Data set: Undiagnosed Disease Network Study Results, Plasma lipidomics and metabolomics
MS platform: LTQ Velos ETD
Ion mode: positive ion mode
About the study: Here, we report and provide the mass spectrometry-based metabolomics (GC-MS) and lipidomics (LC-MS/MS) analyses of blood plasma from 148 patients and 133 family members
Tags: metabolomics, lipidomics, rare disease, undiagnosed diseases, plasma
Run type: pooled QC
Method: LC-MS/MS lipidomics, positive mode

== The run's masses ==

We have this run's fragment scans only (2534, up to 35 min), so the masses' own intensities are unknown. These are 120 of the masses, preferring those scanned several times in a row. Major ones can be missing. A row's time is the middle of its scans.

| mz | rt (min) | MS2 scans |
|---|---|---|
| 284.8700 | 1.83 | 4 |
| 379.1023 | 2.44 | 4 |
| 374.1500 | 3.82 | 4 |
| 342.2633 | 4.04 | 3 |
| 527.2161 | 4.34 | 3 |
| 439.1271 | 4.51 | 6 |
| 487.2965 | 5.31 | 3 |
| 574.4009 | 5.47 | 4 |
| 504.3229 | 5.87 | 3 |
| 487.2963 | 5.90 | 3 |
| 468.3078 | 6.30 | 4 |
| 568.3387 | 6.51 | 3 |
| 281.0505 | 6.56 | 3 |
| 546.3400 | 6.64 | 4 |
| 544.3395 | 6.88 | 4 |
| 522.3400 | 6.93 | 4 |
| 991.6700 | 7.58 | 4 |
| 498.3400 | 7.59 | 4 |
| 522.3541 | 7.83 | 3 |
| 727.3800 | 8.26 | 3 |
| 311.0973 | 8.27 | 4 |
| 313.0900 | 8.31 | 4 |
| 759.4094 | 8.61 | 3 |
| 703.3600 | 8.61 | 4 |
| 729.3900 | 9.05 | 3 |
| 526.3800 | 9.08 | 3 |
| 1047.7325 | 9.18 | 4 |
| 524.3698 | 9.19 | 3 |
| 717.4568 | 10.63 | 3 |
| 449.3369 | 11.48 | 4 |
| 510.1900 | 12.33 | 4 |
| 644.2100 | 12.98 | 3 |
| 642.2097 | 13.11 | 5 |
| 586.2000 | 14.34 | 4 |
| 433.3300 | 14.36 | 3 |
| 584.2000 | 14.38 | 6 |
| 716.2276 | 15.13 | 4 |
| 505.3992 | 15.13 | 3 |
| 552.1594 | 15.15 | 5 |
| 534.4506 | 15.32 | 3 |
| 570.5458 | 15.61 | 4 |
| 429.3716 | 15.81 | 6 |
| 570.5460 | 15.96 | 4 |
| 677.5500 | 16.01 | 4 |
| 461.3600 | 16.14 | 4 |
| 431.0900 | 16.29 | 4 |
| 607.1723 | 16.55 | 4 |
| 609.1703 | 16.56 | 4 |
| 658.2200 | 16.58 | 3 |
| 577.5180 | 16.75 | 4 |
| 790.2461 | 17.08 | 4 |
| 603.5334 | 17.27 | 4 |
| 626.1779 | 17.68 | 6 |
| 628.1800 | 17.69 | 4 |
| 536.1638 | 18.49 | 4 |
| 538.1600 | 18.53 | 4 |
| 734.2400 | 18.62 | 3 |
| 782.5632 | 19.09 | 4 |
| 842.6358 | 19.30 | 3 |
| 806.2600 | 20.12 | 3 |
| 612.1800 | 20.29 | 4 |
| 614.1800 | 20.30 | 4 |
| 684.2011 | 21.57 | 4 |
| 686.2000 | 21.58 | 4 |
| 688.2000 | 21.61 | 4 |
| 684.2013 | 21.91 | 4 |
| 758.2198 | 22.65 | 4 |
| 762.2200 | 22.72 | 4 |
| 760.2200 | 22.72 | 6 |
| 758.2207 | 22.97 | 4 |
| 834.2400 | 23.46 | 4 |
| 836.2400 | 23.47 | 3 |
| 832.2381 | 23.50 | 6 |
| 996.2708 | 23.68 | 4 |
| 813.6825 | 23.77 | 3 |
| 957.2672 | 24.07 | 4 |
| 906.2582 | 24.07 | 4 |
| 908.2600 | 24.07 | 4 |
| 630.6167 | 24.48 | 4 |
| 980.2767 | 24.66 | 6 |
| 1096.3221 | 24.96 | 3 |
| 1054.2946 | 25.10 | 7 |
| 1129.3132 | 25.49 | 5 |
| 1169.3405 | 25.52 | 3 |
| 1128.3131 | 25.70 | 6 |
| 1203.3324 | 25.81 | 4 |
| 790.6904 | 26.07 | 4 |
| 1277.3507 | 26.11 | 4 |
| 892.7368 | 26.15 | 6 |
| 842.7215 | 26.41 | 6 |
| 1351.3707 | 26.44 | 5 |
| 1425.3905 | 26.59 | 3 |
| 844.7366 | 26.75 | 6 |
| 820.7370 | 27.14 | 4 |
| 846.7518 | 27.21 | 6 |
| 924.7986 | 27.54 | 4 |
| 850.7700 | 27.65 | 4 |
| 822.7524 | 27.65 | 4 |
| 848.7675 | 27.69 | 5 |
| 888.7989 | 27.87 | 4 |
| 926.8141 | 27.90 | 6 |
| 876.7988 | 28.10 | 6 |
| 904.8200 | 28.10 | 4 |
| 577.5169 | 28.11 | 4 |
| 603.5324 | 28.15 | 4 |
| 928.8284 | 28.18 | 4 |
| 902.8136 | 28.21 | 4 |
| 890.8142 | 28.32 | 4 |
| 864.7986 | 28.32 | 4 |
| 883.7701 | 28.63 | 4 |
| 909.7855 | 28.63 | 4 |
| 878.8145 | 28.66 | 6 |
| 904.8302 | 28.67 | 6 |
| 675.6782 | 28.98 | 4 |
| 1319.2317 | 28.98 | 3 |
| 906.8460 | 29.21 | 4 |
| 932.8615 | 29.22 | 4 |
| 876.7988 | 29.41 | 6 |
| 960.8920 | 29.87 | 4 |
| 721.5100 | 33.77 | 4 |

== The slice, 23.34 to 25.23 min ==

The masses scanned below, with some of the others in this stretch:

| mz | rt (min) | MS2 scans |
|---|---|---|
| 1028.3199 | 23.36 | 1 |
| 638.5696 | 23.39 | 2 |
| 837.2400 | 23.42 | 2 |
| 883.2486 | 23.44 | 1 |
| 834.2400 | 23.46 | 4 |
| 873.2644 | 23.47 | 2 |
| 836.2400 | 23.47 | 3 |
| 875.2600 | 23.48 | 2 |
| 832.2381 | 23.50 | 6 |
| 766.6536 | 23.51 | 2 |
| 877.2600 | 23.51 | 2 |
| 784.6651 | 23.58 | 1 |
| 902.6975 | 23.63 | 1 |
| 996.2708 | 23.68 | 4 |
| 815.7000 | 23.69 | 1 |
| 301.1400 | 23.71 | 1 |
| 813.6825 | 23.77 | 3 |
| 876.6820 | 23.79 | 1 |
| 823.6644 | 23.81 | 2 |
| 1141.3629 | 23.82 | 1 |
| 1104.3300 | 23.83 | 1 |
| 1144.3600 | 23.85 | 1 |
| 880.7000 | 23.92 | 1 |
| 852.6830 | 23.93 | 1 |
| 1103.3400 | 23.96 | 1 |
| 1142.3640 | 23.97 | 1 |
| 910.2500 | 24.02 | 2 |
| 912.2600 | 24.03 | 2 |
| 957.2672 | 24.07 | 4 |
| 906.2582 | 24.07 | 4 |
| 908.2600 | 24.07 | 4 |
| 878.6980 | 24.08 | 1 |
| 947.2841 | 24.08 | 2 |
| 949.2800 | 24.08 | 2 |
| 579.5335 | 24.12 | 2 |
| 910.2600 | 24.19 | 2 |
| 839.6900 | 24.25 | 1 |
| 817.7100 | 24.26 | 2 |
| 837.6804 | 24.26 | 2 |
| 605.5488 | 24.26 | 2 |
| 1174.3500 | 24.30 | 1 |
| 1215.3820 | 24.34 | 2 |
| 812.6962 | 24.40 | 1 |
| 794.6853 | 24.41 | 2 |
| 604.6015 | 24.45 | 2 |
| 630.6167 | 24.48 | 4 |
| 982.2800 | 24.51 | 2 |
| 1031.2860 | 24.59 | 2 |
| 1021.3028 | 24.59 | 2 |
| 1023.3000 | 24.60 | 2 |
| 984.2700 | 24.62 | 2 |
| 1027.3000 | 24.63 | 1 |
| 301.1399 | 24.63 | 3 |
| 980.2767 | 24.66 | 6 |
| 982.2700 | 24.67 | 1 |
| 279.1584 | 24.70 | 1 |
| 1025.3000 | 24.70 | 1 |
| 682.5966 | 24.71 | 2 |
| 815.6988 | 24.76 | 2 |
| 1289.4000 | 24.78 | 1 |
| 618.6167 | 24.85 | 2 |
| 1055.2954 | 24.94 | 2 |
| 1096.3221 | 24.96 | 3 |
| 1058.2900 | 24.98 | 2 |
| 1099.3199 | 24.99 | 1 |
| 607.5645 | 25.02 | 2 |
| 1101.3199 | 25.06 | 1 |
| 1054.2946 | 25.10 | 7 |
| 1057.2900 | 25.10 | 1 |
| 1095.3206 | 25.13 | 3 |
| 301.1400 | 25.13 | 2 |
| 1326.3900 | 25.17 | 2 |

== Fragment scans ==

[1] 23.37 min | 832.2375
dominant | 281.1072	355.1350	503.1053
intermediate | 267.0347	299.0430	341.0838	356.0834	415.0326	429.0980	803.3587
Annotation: Reads as siloxane background ion. A better scan would help confirm this. (p = 0.93)

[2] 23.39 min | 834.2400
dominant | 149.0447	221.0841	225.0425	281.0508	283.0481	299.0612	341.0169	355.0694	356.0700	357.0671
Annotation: By mass alone: 149.0447 C5H9O5+.

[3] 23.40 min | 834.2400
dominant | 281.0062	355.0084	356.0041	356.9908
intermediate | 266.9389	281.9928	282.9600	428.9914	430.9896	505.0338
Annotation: Reads as siloxane background ion. A better scan would help confirm this. (p = 0.93)

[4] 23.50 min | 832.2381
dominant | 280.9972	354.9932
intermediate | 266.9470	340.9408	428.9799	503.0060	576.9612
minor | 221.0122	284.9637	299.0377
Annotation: Reads as siloxane background ion. A better scan would help confirm this. (p = 0.93)

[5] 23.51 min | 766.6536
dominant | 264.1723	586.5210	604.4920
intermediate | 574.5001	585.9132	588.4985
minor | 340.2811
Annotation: The ion is C46H88NO7+. A better scan would help confirm this.

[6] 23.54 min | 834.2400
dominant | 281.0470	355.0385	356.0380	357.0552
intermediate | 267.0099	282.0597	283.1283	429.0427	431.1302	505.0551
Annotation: Reads as siloxane background ion. A better scan would help confirm this. (p = 0.93)

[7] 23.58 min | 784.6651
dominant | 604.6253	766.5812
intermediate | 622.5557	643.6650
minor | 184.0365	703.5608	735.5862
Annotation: The ion is C46H90NO8+. A better scan would help confirm this. Some main peaks are unassigned, so the spectrum may be mixed.

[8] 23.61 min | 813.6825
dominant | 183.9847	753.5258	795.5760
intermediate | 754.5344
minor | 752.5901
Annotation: Tentative composition C47H94N2O6P+. A better scan would help confirm this. Some main peaks are unassigned, so the spectrum may be mixed.

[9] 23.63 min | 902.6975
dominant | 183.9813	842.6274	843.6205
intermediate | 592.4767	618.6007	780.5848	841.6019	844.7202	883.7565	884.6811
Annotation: Tentative composition C54H97NO7P+. A better scan would help confirm this.

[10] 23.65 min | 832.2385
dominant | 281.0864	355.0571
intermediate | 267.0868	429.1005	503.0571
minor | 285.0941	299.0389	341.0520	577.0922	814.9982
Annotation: Reads as siloxane background ion. A better scan would help confirm this. (p = 0.93)

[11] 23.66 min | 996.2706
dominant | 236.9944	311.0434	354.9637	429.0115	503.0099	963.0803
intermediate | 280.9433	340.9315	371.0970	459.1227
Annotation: Reads as siloxane background ion. A better scan would help confirm this. (p = 0.93)

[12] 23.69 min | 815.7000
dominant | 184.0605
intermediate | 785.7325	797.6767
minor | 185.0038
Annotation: The ion is C47H96N2O6P+. A better scan would help confirm this.

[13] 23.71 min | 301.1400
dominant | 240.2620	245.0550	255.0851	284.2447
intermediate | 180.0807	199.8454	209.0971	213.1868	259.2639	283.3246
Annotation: The ion is C16H22NaO4+. This ion alone may not settle the call.

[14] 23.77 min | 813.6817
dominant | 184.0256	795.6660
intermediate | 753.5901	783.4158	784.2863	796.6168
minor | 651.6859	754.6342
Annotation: Tentative composition C47H94N2O6P+. A better scan would help confirm this.

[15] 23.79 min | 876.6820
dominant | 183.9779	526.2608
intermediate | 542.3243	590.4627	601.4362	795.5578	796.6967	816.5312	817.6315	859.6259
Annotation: Tentative composition C52H95NO7P+. A better scan would help confirm this.

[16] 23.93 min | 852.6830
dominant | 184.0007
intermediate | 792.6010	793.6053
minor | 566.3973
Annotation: Probably PC O-42:4, C50H94NO7P, as [M+H]+. A better scan would help confirm this. (p = 0.75).
Fragment ions: 184.0007 = C3H7NO6P+; 792.6010 = C47H85O7P+•

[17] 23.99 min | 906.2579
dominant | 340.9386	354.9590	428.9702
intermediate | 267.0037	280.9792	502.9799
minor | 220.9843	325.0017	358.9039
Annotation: Reads as siloxane background ion. A better scan would help confirm this. (p = 0.93)

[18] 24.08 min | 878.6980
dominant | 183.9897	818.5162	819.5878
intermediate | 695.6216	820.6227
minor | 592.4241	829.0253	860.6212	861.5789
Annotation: Tentative composition C52H97NO7P+. A better scan would help confirm this. Some main peaks are unassigned, so the spectrum may be mixed.

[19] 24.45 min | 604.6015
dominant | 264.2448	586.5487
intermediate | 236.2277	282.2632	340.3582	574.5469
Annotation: The ion is C40H78NO2+. A better scan would help confirm this. Some main peaks are unassigned, so the spectrum may be mixed.

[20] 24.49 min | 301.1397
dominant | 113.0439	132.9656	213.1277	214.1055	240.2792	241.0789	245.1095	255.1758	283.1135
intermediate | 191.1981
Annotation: The ion is C16H22NaO4+. This ion alone may not settle the call.

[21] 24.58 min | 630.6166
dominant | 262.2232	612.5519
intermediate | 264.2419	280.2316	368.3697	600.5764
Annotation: Tentative composition C42H80NO2+. A better scan would help confirm this. Some main peaks are unassigned, so the spectrum may be mixed.

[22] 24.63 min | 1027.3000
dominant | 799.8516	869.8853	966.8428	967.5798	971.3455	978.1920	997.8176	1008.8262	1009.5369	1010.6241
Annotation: Reads as siloxane background ion. A better scan would help confirm this. (p = 0.93)

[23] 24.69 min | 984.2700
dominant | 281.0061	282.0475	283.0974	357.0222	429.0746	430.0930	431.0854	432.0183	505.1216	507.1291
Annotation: Reads as siloxane background ion. A better scan would help confirm this. (p = 0.93)

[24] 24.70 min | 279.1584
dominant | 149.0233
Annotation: Likely formula C16H22O4 ([M+H]+, ion C16H23O4+). (p = 0.88). Likely class: Benzene and substituted derivatives.
Fragment ions: 149.0233 = C8H5O3+
Ranked candidates for C16H22O4 [M+H]+: Dibutyl phthalate, CCCCOC(=O)c1ccccc1C(=O)OCCCC (0.29); Diisobutyl phthalate, CC(C)COC(=O)c1ccccc1C(=O)OCC(C)C (0.08); Octyl hydrogen phthalate, CCCCCCCCOC(=O)c1ccccc1C(=O)O (0.07); none of these (0.56)

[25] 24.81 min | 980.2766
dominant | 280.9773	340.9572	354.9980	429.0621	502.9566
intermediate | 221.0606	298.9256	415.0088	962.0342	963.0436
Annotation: Reads as siloxane background ion. A better scan would help confirm this. (p = 0.93)

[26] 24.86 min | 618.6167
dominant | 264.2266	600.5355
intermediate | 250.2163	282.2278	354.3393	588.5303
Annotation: The ion is C41H80NO2+. A better scan would help confirm this. Some main peaks are unassigned, so the spectrum may be mixed.

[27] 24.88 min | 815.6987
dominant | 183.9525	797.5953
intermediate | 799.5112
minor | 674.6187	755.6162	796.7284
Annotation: The ion is C47H96N2O6P+. A better scan would help confirm this. Some main peaks are unassigned, so the spectrum may be mixed.

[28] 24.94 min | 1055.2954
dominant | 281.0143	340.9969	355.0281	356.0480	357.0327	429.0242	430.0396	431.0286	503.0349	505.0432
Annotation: Reads as siloxane background ion. A better scan would help confirm this. (p = 0.93)

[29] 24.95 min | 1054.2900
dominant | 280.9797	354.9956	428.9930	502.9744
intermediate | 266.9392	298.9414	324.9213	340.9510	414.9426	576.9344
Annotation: Reads as siloxane background ion. A better scan would help confirm this. (p = 0.93)

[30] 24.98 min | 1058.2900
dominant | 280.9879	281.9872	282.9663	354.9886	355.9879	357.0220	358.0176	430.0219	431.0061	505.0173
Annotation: Reads as siloxane background ion. A better scan would help confirm this. (p = 0.93)

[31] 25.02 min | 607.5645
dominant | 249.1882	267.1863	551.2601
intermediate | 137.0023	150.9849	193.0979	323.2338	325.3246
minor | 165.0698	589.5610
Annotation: The ion is C39H75O4+. A better scan would help confirm this.

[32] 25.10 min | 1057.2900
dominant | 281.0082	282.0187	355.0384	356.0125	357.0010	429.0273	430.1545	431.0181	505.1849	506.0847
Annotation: Reads as siloxane background ion. A better scan would help confirm this. (p = 0.93)

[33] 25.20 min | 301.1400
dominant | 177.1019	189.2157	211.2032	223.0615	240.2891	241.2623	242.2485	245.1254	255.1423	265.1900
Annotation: The ion is C16H22NaO4+. This ion alone may not settle the call.

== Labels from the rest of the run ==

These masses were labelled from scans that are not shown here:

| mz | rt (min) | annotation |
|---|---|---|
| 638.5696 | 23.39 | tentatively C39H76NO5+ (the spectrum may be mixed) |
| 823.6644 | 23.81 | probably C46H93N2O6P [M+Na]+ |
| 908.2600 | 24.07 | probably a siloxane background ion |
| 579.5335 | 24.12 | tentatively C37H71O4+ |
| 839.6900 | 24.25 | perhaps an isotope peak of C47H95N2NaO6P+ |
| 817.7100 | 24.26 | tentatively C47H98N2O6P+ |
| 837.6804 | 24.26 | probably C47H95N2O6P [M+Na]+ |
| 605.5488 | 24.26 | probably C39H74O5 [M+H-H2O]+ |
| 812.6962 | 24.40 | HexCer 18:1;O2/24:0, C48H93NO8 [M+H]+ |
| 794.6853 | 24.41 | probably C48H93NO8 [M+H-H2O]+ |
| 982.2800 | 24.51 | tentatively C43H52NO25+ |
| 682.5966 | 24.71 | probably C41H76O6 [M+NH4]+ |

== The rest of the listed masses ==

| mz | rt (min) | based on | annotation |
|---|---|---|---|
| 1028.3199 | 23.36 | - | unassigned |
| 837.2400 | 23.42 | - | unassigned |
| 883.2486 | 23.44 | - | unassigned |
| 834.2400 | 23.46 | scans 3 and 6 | probably a siloxane background ion |
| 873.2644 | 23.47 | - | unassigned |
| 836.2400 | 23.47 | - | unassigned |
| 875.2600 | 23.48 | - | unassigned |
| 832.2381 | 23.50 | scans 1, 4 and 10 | probably a siloxane background ion |
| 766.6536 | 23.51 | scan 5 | probably C46H88NO7+ |
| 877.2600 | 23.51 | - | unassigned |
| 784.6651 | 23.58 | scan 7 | probably C46H90NO8+ (the spectrum may be mixed) |
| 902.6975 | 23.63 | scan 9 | tentatively C54H97NO7P+ |
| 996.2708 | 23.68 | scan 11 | probably a siloxane background ion |
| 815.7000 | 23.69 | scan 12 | probably C47H96N2O6P+ |
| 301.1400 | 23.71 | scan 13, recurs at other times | probably C16H22NaO4+ (perhaps background, or a peak's tail) |
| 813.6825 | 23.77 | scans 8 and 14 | tentatively C47H94N2O6P+ (the spectrum may be mixed) |
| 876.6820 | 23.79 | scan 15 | tentatively C52H95NO7P+ |
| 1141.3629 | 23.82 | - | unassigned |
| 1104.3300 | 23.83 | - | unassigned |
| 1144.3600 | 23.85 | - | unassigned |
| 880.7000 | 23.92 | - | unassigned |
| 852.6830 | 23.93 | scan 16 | likely PC O-42:4, C50H94NO7P [M+H]+ |
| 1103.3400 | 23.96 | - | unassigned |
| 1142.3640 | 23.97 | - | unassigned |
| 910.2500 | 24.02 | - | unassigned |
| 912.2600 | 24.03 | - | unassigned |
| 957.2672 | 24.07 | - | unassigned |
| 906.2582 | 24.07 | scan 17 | probably a siloxane background ion |
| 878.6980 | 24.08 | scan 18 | tentatively C52H97NO7P+ (the spectrum may be mixed) |
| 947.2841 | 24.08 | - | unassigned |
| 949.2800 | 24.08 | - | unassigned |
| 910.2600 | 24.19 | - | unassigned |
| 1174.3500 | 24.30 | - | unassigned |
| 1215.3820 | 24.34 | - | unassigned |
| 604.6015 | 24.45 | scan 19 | probably C40H78NO2+ (the spectrum may be mixed) |
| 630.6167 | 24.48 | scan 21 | tentatively C42H80NO2+ (the spectrum may be mixed) |
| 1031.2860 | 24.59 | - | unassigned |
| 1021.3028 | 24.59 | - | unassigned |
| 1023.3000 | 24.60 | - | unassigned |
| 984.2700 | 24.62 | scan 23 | probably a siloxane background ion |
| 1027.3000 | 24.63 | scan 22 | probably a siloxane background ion |
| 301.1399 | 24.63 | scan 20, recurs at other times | probably C16H22NaO4+ (perhaps background, or a peak's tail) |
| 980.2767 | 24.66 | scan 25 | probably a siloxane background ion |
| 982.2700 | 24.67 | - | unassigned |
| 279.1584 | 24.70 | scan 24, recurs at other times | probably C16H22O4 [M+H]+ (perhaps background, or a peak's tail) |
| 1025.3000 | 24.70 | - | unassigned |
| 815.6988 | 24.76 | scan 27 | probably C47H96N2O6P+ (the spectrum may be mixed) |
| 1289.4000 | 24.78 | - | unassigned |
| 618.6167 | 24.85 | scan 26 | probably C41H80NO2+ (the spectrum may be mixed) |
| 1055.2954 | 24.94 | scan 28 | probably a siloxane background ion |
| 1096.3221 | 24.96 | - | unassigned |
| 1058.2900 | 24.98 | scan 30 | probably a siloxane background ion |
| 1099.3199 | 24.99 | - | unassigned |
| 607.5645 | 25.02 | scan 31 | probably C39H75O4+ |
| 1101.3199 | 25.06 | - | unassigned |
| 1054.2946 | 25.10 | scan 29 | probably a siloxane background ion |
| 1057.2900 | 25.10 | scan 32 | probably a siloxane background ion |
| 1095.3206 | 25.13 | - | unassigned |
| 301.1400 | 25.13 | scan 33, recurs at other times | probably C16H22NaO4+ (perhaps background, or a peak's tail) |
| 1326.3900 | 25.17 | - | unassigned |